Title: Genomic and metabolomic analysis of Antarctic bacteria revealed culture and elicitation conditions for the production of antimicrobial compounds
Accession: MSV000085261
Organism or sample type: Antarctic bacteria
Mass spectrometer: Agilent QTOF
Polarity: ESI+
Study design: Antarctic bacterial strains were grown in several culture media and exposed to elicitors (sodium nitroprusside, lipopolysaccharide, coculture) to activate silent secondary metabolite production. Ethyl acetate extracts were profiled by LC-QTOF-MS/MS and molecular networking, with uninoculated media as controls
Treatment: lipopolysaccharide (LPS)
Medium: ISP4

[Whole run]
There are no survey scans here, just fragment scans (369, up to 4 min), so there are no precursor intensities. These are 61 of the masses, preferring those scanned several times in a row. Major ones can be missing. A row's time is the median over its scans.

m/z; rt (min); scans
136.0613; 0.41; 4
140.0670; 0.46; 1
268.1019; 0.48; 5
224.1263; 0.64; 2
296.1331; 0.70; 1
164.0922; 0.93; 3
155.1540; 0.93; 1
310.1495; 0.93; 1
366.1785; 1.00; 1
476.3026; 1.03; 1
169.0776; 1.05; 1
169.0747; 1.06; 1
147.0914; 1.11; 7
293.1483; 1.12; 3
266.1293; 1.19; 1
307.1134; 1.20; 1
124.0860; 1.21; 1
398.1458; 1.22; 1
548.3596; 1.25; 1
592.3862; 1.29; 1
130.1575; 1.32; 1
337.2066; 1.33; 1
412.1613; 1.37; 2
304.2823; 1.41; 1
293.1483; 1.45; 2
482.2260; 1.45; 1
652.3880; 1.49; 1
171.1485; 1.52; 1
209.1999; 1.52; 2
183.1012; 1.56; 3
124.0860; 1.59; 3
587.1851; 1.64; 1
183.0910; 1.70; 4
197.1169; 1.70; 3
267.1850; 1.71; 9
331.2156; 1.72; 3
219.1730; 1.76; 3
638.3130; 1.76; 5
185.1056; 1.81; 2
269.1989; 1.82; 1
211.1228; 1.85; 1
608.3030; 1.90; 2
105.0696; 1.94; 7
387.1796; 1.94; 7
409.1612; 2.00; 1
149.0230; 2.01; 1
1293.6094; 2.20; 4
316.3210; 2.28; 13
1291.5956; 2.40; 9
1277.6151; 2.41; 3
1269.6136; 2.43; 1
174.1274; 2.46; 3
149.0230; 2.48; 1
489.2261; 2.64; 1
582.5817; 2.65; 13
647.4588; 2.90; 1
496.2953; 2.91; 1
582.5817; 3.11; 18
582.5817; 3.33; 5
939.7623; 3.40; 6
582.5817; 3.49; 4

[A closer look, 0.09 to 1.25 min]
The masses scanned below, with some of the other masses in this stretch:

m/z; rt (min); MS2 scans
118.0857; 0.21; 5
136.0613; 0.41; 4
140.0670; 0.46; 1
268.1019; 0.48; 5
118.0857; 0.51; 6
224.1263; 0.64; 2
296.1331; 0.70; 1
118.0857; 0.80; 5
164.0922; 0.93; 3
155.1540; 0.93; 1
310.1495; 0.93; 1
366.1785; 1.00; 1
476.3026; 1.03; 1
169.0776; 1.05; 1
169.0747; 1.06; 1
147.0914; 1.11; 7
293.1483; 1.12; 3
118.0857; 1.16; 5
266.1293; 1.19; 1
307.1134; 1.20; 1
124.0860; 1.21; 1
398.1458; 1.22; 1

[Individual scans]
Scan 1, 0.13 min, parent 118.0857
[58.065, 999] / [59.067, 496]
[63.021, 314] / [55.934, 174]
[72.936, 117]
Composition C5H12NO2+; not identified further. Much of the strong signal is not assigned to this ion.

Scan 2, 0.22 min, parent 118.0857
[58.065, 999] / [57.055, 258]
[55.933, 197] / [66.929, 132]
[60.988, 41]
Composition C5H12NO2+; not identified further. This scan alone may not settle the call.
Assigned peaks:
58.065 C3H8N+

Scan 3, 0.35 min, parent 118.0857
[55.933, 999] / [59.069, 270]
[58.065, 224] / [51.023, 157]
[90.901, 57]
Composition C5H12NO2+; not identified further. Much of the strong signal is not assigned to this ion.

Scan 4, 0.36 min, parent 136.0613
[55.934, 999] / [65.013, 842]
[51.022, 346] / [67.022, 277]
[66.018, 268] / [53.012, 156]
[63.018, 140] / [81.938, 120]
Composition C5H6N5+; not identified further. Much of the strong signal is not assigned to this ion.

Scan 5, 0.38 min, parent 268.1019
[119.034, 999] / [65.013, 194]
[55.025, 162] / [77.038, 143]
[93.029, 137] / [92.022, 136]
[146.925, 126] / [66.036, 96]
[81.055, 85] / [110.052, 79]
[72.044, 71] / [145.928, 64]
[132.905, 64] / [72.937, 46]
C10H14N5O4+; most likely C10H13N5O4 as [M+H]+. No structure assigned.
Assigned peaks:
65.013 C3HN2+
72.044 C3H6NO+
77.038 C6H5+

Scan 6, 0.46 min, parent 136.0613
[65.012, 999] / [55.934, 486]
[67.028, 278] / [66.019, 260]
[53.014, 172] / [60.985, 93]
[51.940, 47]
Tentative composition C5H6N5+.
Assigned peaks:
53.014 C2HN2+
65.012 C3HN2+
67.028 C3H3N2+

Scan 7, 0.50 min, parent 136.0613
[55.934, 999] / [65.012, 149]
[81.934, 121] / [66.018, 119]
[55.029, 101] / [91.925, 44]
Tentative composition C5H6N5+. Much of the strong signal is not assigned to this ion.

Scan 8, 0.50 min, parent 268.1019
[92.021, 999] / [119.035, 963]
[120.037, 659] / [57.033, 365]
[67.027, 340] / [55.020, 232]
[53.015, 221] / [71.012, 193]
[M+H]+ of C10H13N5O4, probably Adenosine, Nc1ncnc2c1ncn2C1OC(CO)C(O)C1O. Likely class: Purine nucleosides.
Chance of each structure for C10H13N5O4 [M+H]+:
Adenosine, Nc1ncnc2c1ncn2C1OC(CO)C(O)C1O 0.75
none of these 0.25
Assigned peaks:
53.015 C2HN2+
57.033 C3H5O+
71.012 C3H3O2+

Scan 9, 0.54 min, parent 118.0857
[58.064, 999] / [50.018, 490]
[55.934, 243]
Tentative composition C5H12NO2+. Likely class: Carboxylic acids and derivatives.
Assigned peaks:
58.064 C3H8N+

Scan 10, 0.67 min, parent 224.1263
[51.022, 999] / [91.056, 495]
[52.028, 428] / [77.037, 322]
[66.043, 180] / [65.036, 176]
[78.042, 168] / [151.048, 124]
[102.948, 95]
Composition C12H18NO3+; not identified further. This scan alone may not settle the call. Much of the strong signal is not assigned to this ion.

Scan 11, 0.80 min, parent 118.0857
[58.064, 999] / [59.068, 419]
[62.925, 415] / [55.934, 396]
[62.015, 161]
Composition C5H12NO2+; not identified further. Much of the strong signal is not assigned to this ion.

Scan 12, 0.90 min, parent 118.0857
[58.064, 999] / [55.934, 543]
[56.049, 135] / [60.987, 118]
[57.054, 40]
Tentative composition C5H12NO2+. Likely class: Carboxylic acids and derivatives.
Assigned peaks:
56.049 C3H6N+
58.064 C3H8N+

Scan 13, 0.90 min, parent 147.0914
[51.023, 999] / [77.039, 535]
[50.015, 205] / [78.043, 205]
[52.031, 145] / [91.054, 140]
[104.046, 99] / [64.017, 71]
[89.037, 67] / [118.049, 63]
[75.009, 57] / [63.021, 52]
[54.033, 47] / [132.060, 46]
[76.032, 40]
[M+H]+ of C9H10N2, probably Dimethylbenzimidazole, Cc1cc2nc[nH]c2cc1C.
Chance of each structure for C9H10N2 [M+H]+:
Dimethylbenzimidazole, Cc1cc2nc[nH]c2cc1C 0.72
none of these 0.28
Assigned peaks:
51.023 C4H3+
54.033 C3H4N+
63.021 C5H3+
64.017 C4H2N+
77.039 C6H5+ phenyl
89.037 C7H5+
91.054 C7H7+

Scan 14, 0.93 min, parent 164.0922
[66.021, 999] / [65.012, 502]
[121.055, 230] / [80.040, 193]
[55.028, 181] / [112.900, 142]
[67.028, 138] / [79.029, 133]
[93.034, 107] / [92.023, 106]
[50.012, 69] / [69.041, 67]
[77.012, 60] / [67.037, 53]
[M+H]+ of C7H9N5, probably 6-dimethylaminopurine, CN(C)c1ncnc2nc[nH]c12.
Chance of each structure for C7H9N5 [M+H]+:
6-dimethylaminopurine, CN(C)c1ncnc2nc[nH]c12 0.84
none of these 0.16
Assigned peaks:
55.028 C2H3N2+
65.012 C3HN2+
67.028 C3H3N2+
77.012 C4HN2+
79.029 C4H3N2+
92.023 C4H2N3+

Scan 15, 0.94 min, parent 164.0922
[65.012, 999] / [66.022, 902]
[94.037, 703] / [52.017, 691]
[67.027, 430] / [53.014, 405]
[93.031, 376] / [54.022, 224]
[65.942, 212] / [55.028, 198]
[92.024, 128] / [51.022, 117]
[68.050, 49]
C7H10N5+; most likely C7H9N5 as [M+H]+. No structure assigned.
Chance of each structure for C7H9N5 [M+H]+:
6-dimethylaminopurine, CN(C)c1ncnc2nc[nH]c12 0.31
N-ethyl-7H-purin-6-amine, CCNc1ncnc2nc[nH]c12 0.05
none of these 0.64
Assigned peaks:
51.022 C4H3+
52.017 C3H2N+
53.014 C2HN2+
55.028 C2H3N2+
65.012 C3HN2+
68.050 C4H6N+
92.024 C4H2N3+

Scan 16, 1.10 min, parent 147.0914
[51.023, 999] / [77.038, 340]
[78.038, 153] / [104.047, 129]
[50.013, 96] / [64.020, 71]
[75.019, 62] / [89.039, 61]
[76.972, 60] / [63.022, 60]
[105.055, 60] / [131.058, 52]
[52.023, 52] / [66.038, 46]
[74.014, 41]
[M+H]+ of C9H10N2, probably Dimethylbenzimidazole, Cc1cc2nc[nH]c2cc1C.
Chance of each structure for C9H10N2 [M+H]+:
Dimethylbenzimidazole, Cc1cc2nc[nH]c2cc1C 0.71
none of these 0.29
Assigned peaks:
51.023 C4H3+
63.022 C5H3+
77.038 C6H5+ phenyl
89.039 C7H5+
131.058 C8H7N2+

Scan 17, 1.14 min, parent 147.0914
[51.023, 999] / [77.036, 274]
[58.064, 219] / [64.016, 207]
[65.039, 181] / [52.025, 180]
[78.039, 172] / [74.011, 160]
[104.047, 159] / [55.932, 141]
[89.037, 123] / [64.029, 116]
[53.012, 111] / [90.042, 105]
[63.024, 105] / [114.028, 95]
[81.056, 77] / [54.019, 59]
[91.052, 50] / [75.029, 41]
C9H11N2+; most likely C9H10N2 as [M+H]+. No structure assigned. This scan alone may not settle the call.
Chance of each structure for C9H10N2 [M+H]+:
Dimethylbenzimidazole, Cc1cc2nc[nH]c2cc1C 0.47
1,3-Dimethylpyrrolo[1,2-a]pyrazine, Cc1cn2cccc2c(C)n1 0.05
3,4-Dimethylpyrrolo[1,2-a]pyrazine, Cc1ncc2cccn2c1C 0.04
none of these 0.44
Assigned peaks:
51.023 C4H3+
53.012 C2HN2+
58.064 C3H8N+
63.024 C5H3+
65.039 C5H5+
89.037 C7H5+

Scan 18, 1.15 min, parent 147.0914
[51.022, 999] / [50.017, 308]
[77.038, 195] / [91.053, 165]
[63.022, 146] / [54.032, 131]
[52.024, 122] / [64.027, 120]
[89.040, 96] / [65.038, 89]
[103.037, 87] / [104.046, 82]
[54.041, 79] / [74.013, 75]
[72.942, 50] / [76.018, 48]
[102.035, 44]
[M+H]+ of C9H10N2; best candidate, uncertain: Dimethylbenzimidazole, Cc1cc2nc[nH]c2cc1C.
Chance of each structure for C9H10N2 [M+H]+:
Dimethylbenzimidazole, Cc1cc2nc[nH]c2cc1C 0.69
none of these 0.31
Assigned peaks:
51.022 C4H3+
54.032 C3H4N+
63.022 C5H3+
65.038 C5H5+
77.038 C6H5+
89.040 C7H5+
91.053 C7H7+
102.035 C7H4N+

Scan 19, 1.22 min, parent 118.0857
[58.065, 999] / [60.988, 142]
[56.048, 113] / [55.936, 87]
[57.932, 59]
Composition C5H12NO2+; not identified further. Likely class: Carboxylic acids and derivatives.
Assigned peaks:
58.065 C3H8N+

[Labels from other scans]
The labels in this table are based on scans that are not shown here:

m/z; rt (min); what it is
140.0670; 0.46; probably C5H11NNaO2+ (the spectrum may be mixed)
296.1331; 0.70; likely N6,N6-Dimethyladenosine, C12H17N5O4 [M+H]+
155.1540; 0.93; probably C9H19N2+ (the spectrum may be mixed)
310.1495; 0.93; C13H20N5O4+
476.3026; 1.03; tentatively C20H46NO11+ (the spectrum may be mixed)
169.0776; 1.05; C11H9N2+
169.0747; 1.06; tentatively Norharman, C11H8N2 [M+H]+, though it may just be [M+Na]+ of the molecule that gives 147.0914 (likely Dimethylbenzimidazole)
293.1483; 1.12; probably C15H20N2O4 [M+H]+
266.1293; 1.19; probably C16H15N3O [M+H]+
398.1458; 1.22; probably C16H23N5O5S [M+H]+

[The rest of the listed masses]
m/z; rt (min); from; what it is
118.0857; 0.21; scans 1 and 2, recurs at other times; probably C5H12NO2+ (the spectrum may be mixed) (perhaps background, or a peak's tail)
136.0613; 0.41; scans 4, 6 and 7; probably C5H6N5+ (the spectrum may be mixed)
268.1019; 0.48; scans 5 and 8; likely Adenosine, C10H13N5O4 [M+H]+
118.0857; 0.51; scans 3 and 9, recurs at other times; probably C5H12NO2+ (the spectrum may be mixed) (perhaps background, or a peak's tail)
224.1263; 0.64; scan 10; probably C12H18NO3+ (the spectrum may be mixed)
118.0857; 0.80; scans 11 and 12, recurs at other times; probably C5H12NO2+ (the spectrum may be mixed) (perhaps background, or a peak's tail)
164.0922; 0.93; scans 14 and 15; likely 6-dimethylaminopurine, C7H9N5 [M+H]+
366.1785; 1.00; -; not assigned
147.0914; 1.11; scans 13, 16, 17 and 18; likely Dimethylbenzimidazole, C9H10N2 [M+H]+
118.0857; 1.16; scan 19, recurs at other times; C5H12NO2+ (perhaps background, or a peak's tail)
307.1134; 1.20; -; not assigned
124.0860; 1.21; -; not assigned